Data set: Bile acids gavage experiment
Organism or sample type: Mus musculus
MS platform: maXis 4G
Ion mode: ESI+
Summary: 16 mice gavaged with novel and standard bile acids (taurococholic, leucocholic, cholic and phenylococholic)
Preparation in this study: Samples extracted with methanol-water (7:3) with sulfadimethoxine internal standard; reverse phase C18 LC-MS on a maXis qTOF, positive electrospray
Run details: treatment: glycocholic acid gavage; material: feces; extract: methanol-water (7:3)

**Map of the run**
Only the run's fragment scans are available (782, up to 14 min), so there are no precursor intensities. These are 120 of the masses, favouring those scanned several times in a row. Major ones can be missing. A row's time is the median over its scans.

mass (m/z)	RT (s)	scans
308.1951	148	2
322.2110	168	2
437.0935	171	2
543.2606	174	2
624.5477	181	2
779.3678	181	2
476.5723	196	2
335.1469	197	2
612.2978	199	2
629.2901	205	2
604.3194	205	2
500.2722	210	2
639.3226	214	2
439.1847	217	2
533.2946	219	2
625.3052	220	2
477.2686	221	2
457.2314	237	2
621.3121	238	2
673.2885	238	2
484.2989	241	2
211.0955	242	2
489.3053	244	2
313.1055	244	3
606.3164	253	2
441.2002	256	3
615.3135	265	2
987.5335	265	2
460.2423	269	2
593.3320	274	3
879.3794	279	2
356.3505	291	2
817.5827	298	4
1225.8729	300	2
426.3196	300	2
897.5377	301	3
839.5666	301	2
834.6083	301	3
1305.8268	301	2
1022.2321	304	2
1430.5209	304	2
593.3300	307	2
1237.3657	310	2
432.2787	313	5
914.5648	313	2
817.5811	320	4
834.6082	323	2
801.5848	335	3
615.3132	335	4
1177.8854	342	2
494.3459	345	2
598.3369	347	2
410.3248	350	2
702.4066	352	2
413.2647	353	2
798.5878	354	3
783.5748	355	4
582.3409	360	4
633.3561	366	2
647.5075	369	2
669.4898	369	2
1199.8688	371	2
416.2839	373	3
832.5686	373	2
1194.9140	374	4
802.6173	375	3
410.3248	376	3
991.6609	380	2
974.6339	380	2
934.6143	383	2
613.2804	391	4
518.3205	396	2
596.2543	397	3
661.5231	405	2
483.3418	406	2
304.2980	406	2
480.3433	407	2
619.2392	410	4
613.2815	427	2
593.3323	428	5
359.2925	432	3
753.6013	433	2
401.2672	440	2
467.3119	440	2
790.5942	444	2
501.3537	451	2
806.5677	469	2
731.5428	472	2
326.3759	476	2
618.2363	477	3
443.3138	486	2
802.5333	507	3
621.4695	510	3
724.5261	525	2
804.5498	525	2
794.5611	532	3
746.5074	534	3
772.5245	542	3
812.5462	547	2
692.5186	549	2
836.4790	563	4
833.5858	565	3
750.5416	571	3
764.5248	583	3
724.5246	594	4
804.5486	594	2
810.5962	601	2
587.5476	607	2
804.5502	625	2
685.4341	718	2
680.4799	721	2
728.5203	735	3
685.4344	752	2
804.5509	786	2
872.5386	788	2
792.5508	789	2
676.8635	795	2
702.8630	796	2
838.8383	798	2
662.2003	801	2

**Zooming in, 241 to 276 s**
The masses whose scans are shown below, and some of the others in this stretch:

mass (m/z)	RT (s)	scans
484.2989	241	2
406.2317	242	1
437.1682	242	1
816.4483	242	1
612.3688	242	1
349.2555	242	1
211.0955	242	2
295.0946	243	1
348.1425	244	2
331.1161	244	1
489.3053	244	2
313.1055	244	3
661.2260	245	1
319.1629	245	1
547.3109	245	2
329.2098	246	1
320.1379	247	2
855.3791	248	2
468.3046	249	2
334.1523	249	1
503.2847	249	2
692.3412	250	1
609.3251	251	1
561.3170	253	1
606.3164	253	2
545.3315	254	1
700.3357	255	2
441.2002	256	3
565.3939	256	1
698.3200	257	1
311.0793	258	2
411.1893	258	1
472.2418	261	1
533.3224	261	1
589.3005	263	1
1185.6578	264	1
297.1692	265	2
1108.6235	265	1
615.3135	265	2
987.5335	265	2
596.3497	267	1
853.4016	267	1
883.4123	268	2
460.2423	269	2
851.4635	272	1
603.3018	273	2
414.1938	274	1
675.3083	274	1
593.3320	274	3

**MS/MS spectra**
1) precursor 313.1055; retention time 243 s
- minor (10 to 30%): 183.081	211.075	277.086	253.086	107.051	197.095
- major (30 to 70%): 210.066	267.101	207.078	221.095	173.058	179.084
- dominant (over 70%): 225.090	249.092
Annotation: Ion C18H17O5+, likely [M+H]+ of C18H16O5; structure open. Confidence 0.88.
Fragment ions:
183.081 C13H11O+
197.095 C14H13O+
211.075 C14H11O2+
221.095 C16H13O+
225.090 C15H13O2+
249.092 C17H13O2+
253.086 C16H13O3+
267.101 C17H15O3+
277.086 C18H13O3+

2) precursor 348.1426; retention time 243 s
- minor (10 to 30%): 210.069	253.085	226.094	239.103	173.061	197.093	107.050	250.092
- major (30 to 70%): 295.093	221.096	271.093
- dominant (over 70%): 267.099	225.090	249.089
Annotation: Ion formula C18H22NO6+; adduct and structure open. This scan alone may not settle the call.

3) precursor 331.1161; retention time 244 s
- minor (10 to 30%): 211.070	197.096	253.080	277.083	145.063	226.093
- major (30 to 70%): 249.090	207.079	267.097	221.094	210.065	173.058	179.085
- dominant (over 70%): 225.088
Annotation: Ion formula C18H19O6+; adduct and structure open. Another ion of the same compound would help confirm this.

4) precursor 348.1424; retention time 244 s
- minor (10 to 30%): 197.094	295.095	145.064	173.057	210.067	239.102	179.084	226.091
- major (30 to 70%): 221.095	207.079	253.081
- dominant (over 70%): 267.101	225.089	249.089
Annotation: Ion formula C18H22NO6+; adduct and structure open. This scan alone may not settle the call.

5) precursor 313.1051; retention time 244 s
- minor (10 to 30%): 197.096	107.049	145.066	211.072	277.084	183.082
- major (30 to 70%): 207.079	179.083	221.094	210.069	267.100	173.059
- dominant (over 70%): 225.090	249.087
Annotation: Ion C18H17O5+, likely [M+H]+ of C18H16O5; structure open.

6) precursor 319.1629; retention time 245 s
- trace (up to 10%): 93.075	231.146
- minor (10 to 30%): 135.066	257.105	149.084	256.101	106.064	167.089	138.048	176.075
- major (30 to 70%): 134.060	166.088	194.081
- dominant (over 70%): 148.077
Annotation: Ion C17H23N2O4+, likely [M+H]+ of C17H22N2O4; structure open. Confidence 0.81.
Fragment ions:
106.064 C7H8N+
134.060 C8H8NO+
135.066 C5H11O4+
166.088 C9H12NO2+
194.081 C10H12NO3+
257.105 C15H15NO3+•

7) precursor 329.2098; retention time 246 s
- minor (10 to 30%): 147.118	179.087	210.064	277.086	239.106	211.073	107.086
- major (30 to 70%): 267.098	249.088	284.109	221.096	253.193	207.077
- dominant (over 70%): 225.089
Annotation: Ion formula probably C21H29O3+. Some main peaks are unassigned, so the spectrum may be mixed.

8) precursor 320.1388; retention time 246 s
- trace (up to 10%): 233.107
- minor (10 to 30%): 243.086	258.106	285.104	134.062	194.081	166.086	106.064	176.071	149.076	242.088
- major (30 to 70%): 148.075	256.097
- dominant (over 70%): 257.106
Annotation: Ion formula probably C16H19FN3O3+. This scan alone may not settle the call. Confidence 0.77.
Fragment ions:
106.064 C7H8N+
134.062 C5H9FNO2+
166.086 C9H12NO2+
194.081 C10H12NO3+
233.107 C16H13N2+
256.097 C15H14NO3+
257.106 C15H15NO3+•
285.104 C16H14FN2O2+

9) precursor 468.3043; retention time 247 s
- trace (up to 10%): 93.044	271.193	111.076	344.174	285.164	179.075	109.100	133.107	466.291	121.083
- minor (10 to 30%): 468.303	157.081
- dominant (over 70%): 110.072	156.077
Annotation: Ion C24H42N3O6+, likely [M+H]+ of C24H41N3O6; structure open. Confidence 0.78. Likely class: Carboxylic acids and derivatives.
Fragment ions:
93.044 C5H5N2+
110.072 C5H8N3+
156.077 C6H10N3O2+
468.303 C24H42N3O6+ precursor

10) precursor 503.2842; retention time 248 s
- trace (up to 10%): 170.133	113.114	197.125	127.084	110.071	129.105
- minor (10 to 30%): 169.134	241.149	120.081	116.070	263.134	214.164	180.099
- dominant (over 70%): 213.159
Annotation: Ion C26H39N4O6+, likely [M+H]+ of C26H38N4O6; structure open. Confidence 0.89.
Fragment ions:
110.071 C5H8N3+
116.070 C5H10NO2+
120.081 C8H10N+
169.134 C9H17N2O+
180.099 C5H14N3O4+
197.125 C5H17N4O4+
213.159 C11H21N2O2+
241.149 C7H21N4O5+
263.134 C9H19N4O5+

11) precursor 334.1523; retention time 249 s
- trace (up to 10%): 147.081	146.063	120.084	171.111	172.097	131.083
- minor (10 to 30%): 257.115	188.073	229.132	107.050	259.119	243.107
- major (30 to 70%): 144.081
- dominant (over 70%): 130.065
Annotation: Tentatively O=C(O)C(Cc1c[nH]c2ccccc12)NCc1c[nH]c2ccccc12 or a related isomer (C20H19N3O2, [M+H]+). Confidence 0.58.
Fragment ions:
107.050 C7H7O+
130.065 C9H8N+
144.081 C10H10N+
147.081 C10H11O+
257.115 C14H15N3O2+•

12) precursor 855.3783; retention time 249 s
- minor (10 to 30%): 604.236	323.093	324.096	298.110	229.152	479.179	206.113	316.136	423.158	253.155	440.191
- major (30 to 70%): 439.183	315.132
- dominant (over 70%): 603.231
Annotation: Unknown.

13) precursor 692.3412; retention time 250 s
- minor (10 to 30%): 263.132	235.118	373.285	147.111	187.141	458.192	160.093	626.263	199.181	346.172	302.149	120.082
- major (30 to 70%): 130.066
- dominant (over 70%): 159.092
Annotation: Fragments with one fitting formula: 159.092 C10H11N2+, 130.066 C9H8N+. Commonly read as 159.092 (tryptophan immonium), 130.066 (indole methylene), though other structures fit.

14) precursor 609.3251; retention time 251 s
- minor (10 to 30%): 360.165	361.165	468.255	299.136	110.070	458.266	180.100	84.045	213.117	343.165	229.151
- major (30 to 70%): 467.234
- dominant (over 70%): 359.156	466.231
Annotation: Ion formula probably C33H45N4O7+. The call may need more than this one scan. Confidence 0.60.
Fragment ions:
84.045 C4H6NO+
213.117 C14H15NO+•
299.136 C12H19N4O5+
343.165 C19H23N2O4+
359.156 C14H23N4O7+
360.165 C14H24N4O7+•
458.266 C25H36N3O5+
466.231 C26H32N3O5+
468.255 C31H34NO3+

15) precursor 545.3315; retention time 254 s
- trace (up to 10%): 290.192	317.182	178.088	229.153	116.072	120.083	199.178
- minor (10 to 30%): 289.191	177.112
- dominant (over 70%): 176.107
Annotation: Ion C29H45N4O6+, likely [M+H]+ of C29H44N4O6; structure open. Confidence 0.75.
Fragment ions:
116.072 C5H10NO2+
176.107 C11H14NO+
178.088 C10H12NO2+
229.153 C11H21N2O3+
289.191 C17H25N2O2+
317.182 C13H25N4O5+

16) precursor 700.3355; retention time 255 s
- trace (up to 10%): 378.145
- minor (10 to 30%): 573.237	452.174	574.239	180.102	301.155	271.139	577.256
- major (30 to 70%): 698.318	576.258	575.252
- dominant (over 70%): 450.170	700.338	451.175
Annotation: Ion formula probably C32H55NNaO12S+. Another ion of the same compound would help confirm this. Confidence 0.70.
Fragment ions:
180.102 C10H14NO2+
451.175 C21H32NaO7S+
574.239 C25H43NaO11S+•
700.338 C32H55NNaO12S+ precursor

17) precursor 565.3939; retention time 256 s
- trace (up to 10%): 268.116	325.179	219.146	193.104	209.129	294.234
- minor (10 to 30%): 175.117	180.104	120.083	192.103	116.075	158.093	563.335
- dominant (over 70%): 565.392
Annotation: Ion C30H53N4O6+, likely [M+H]+ of C30H52N4O6; structure open. This scan alone may not settle the call. Confidence 0.71.
Fragment ions:
158.093 C6H12N3O2+
192.103 C11H14NO2+
209.129 C11H17N2O2+
219.146 C8H19N4O3+
268.116 C11H16N4O4+•
294.234 C22H30+•
325.179 C16H25N2O5+
565.392 C30H53N4O6+ precursor

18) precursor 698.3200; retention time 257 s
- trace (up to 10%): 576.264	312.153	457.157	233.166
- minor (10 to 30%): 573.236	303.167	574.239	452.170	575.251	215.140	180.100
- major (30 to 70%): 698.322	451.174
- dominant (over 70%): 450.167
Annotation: Ion formula probably C35H48N5O8S+. Confidence 0.74.
Fragment ions:
215.140 C10H19N2O3+
233.166 C14H21N2O+
303.167 C12H23N4O5+
451.174 C26H27O7+
457.157 C22H25N4O5S+
573.236 C28H37N4O7S+
574.239 C32H36N3O5S+
698.322 C35H48N5O8S+ precursor
Candidates for C35H47N5O8S [M+H]+, with the chance of each:
0.15 C=CC1=C(C)C(Cc2[nH]c(Cc3[nH]c(CC4NC(=O)C(CC)=C4C)c(C)c3CCC(=O)O)c(CCC(=O)NCCS(=O)(=O)O)c2C)NC1=O (in silico)
0.85 not listed

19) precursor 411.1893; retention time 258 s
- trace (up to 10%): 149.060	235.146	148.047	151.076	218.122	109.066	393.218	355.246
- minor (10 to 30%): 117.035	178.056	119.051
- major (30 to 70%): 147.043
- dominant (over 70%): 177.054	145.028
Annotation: Ion C23H27N2O5+, likely [M+H]+ of C23H26N2O5; structure open. This scan alone may not settle the call. Confidence 0.82.
Fragment ions:
109.066 C7H9O+
145.028 C9H5O2+
149.060 C9H9O2+
151.076 C9H11O2+
177.054 C10H9O3+
235.146 C13H19N2O2+
Candidates for C23H26N2O5 [M+H]+, with the chance of each:
0.12 COc1cc(C=CC(=O)NCCCCNC(=O)C=Cc2ccc(O)cc2)ccc1O
0.04 Coumaroyl feruloylputrescine, COc1cc(C=CC(=O)N(CCCCN)C(=O)C=Cc2ccc(O)cc2)ccc1O
0.03 COc1cc(C=CC(=O)OCC(=O)Nc2ccc(N3CCCCC3)cc2)ccc1O
0.81 not listed

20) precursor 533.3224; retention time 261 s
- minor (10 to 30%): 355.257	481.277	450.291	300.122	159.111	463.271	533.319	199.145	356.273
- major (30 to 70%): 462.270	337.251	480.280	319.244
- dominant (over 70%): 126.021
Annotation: Tentatively taurohyocholic acid, CC(CCC(=O)NCCS(=O)(=O)O)C1CCC2C3C(O)C(O)C4CC(O)CCC4(C)C3CCC12C or a related isomer (C26H45NO7S, [M+NH4]+). Confidence 0.56. Likely class: Steroids and steroid derivatives.
Fragment ions:
199.145 C10H19N2O2+
355.257 C19H35N2O4+
450.291 C22H44NO6S+
462.270 C26H40NO4S+
463.271 C23H43O7S+
480.280 C26H42NO5S+
481.277 C25H41N2O5S+
Candidates for C26H45NO7S [M+NH4]+, with the chance of each:
0.25 taurohyocholic acid, CC(CCC(=O)NCCS(=O)(=O)O)C1CCC2C3C(O)C(O)C4CC(O)CCC4(C)C3CCC12C
0.11 CC(CCC(=O)NCCS(=O)(=O)O)C1CCC2C3(O)CCC4CC(O)CCC4(C)C3CC(O)C12C
0.05 CC(CCC(=O)NCCS(=O)(=O)O)C1CCC2C3C(O)CC4CC(O)CCC4(C)C3(O)CCC12C
0.05 Taurocholic acid, CC(CCC(=O)NCCS(=O)(=O)O)C1CCC2C3C(O)CC4CC(O)CCC4(C)C3CC(O)C12C
0.54 not listed

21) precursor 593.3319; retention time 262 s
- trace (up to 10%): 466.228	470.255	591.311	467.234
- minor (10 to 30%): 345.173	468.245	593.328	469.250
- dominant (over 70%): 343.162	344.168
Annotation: Ion C33H45N4O6+, likely [M+H]+ of C33H44N4O6; structure open. Confidence 0.73.
Fragment ions:
343.162 C14H23N4O6+
344.168 C14H24N4O6+•
467.234 C30H31N2O3+
468.245 C30H32N2O3+•
469.250 C30H33N2O3+
593.328 C33H45N4O6+ precursor
Candidates for C33H44N4O6 [M+H]+, with the chance of each:
0.16 CCC1=C(C)C(Cc2[nH]c(C=C3N=C(CC4NC(=O)C(C)C4CC)C(C)=C3CCC(=O)O)c(CCC(=O)O)c2C)NC1=O (in silico)
0.84 not listed

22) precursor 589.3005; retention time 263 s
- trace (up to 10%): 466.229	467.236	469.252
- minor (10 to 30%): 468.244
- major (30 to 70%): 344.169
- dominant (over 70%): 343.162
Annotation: Tentatively C=CC1=C(C)C(CC2=NC(=Cc3[nH]c(CC4NC(=O)C(C)=C4CC)c(C)c3CCC(=O)O)C(CCC(=O)O)=C2C)NC1=O (C33H40N4O6, [M+H]+). Confidence 0.55. Likely class: Tetrapyrroles and derivatives.
Fragment ions:
343.162 C14H23N4O6+
344.169 C14H24N4O6+•
467.236 C30H31N2O3+
468.244 C30H32N2O3+•
469.252 C30H33N2O3+
Candidates for C33H40N4O6 [M+H]+, with the chance of each:
0.55 C=CC1=C(C)C(CC2=NC(=Cc3[nH]c(CC4NC(=O)C(C)=C4CC)c(C)c3CCC(=O)O)C(CCC(=O)O)=C2C)NC1=O
0.45 not listed

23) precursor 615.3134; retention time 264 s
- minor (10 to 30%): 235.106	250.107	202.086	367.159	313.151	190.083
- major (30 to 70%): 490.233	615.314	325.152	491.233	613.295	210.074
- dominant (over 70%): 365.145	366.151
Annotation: Tentatively Urobilinogen, CCC1=C(C)C(Cc2[nH]c(Cc3[nH]c(CC4NC(=O)C(C)=C4CC)c(C)c3CCC(=O)O)c(CCC(=O)O)c2C)NC1=O (C33H44N4O6, [M+Na]+). Confidence 0.56.
Fragment ions:
210.074 C8H13NNaO4+
235.106 C10H16N2NaO3+
366.151 C14H23N4NaO6+•
615.314 C33H44N4NaO6+ precursor
Candidates for C33H44N4O6 [M+Na]+, with the chance of each:
0.56 Urobilinogen, CCC1=C(C)C(Cc2[nH]c(Cc3[nH]c(CC4NC(=O)C(C)=C4CC)c(C)c3CCC(=O)O)c(CCC(=O)O)c2C)NC1=O
0.05 CCC1=C(C)C(Cc2[nH]c(Cc3[nH]c(CC4NC(=O)C(CC)=C4C)c(C)c3CCC(=O)O)c(CCC(=O)O)c2C)NC1=O
0.39 not listed

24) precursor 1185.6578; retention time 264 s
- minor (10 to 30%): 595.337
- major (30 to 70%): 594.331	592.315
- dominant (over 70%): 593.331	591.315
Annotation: Appears at about the same time as scan 23, and the two masses fit one molecule, C33H44N4O6, as [M+Na]+ there and [2M+H]+ here. That would make the ion C66H89N8O12+.

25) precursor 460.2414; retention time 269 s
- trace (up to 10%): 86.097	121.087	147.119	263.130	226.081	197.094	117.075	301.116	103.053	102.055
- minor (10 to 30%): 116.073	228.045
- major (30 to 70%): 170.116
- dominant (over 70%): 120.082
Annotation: Fragments with one fitting formula: 120.082 C8H10N+, 102.055 C4H8NO2+, 86.097 C5H12N+. Commonly read as 120.082 (phenylalanine immonium), though other structures fit.

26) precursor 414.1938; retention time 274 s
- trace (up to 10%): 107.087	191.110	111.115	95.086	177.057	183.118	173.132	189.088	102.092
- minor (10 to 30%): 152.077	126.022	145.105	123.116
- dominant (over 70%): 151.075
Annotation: Fragments with one fitting formula: 107.087 C8H11+, 95.086 C7H11+.

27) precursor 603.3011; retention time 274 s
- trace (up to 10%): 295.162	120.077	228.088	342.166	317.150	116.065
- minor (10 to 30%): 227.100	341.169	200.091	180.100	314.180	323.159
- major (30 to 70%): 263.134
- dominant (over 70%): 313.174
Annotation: Ion C30H43N4O9+, likely [M+H]+ of C30H42N4O9; structure open. This scan alone may not settle the call. Confidence 0.83.
Fragment ions:
120.077 C3H10N3O2+
228.088 C10H14NO5+
263.134 C9H19N4O5+
295.162 C10H23N4O6+
317.150 C17H21N2O4+
323.159 C16H23N2O5+
342.166 C15H24N3O6+

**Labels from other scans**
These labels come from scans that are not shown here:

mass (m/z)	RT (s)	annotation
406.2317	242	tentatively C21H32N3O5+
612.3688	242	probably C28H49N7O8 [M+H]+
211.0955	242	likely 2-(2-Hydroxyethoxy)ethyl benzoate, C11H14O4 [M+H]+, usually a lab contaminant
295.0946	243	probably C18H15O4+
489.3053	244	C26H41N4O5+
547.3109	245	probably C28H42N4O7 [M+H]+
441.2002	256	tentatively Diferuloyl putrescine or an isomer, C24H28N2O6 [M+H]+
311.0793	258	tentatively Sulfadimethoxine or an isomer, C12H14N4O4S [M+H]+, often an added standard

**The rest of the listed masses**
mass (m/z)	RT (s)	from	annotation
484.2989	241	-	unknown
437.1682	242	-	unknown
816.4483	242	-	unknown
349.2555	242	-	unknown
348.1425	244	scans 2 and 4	probably C18H22NO6+
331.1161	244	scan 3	probably C18H19O6+
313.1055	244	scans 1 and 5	probably C18H16O5 [M+H]+
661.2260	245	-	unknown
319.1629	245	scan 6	probably C17H22N2O4 [M+H]+
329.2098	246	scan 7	tentatively C21H29O3+ (the spectrum may be mixed)
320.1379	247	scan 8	tentatively C16H19FN3O3+
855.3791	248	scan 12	unknown
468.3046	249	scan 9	probably C24H41N3O6 [M+H]+
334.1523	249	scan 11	tentatively O=C(O)C(Cc1c[nH]c2ccccc12)NCc1c[nH]c2ccccc12 or an isomer, C20H19N3O2 [M+H]+
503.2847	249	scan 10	probably C26H38N4O6 [M+H]+
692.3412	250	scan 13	unknown
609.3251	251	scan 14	tentatively C33H45N4O7+
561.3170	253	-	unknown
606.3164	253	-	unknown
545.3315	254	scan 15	probably C29H44N4O6 [M+H]+
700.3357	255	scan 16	tentatively C32H55NNaO12S+
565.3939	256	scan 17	probably C30H52N4O6 [M+H]+
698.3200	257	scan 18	tentatively C35H48N5O8S+
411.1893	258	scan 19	probably C23H26N2O5 [M+H]+
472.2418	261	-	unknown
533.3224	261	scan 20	tentatively taurohyocholic acid or an isomer, C26H45NO7S [M+NH4]+
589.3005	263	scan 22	tentatively C=CC1=C(C)C(CC2=NC(=Cc3[nH]c(CC4NC(=O)C(C)=C4CC)c(C)c3CCC(=O)O)C(CCC(=O)O)=C2C)NC1=O, C33H40N4O6 [M+H]+
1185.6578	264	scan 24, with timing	probably [2M+H]+ of the molecule that gives 615.3135 (tentatively Urobilinogen)
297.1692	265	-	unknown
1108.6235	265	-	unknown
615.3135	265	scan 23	tentatively Urobilinogen, C33H44N4O6 [M+Na]+
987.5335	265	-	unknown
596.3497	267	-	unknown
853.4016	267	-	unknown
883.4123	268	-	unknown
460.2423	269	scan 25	unknown
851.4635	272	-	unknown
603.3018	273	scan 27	probably C30H42N4O9 [M+H]+
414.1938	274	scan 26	unknown
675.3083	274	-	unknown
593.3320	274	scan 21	probably C33H44N4O6 [M+H]+

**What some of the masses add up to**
- At 265 s, 2 masses probably come from one molecule, tentatively Urobilinogen (C33H44N4O6): 615.3135 [M+Na]+ and 1185.6578 [2M+H]+.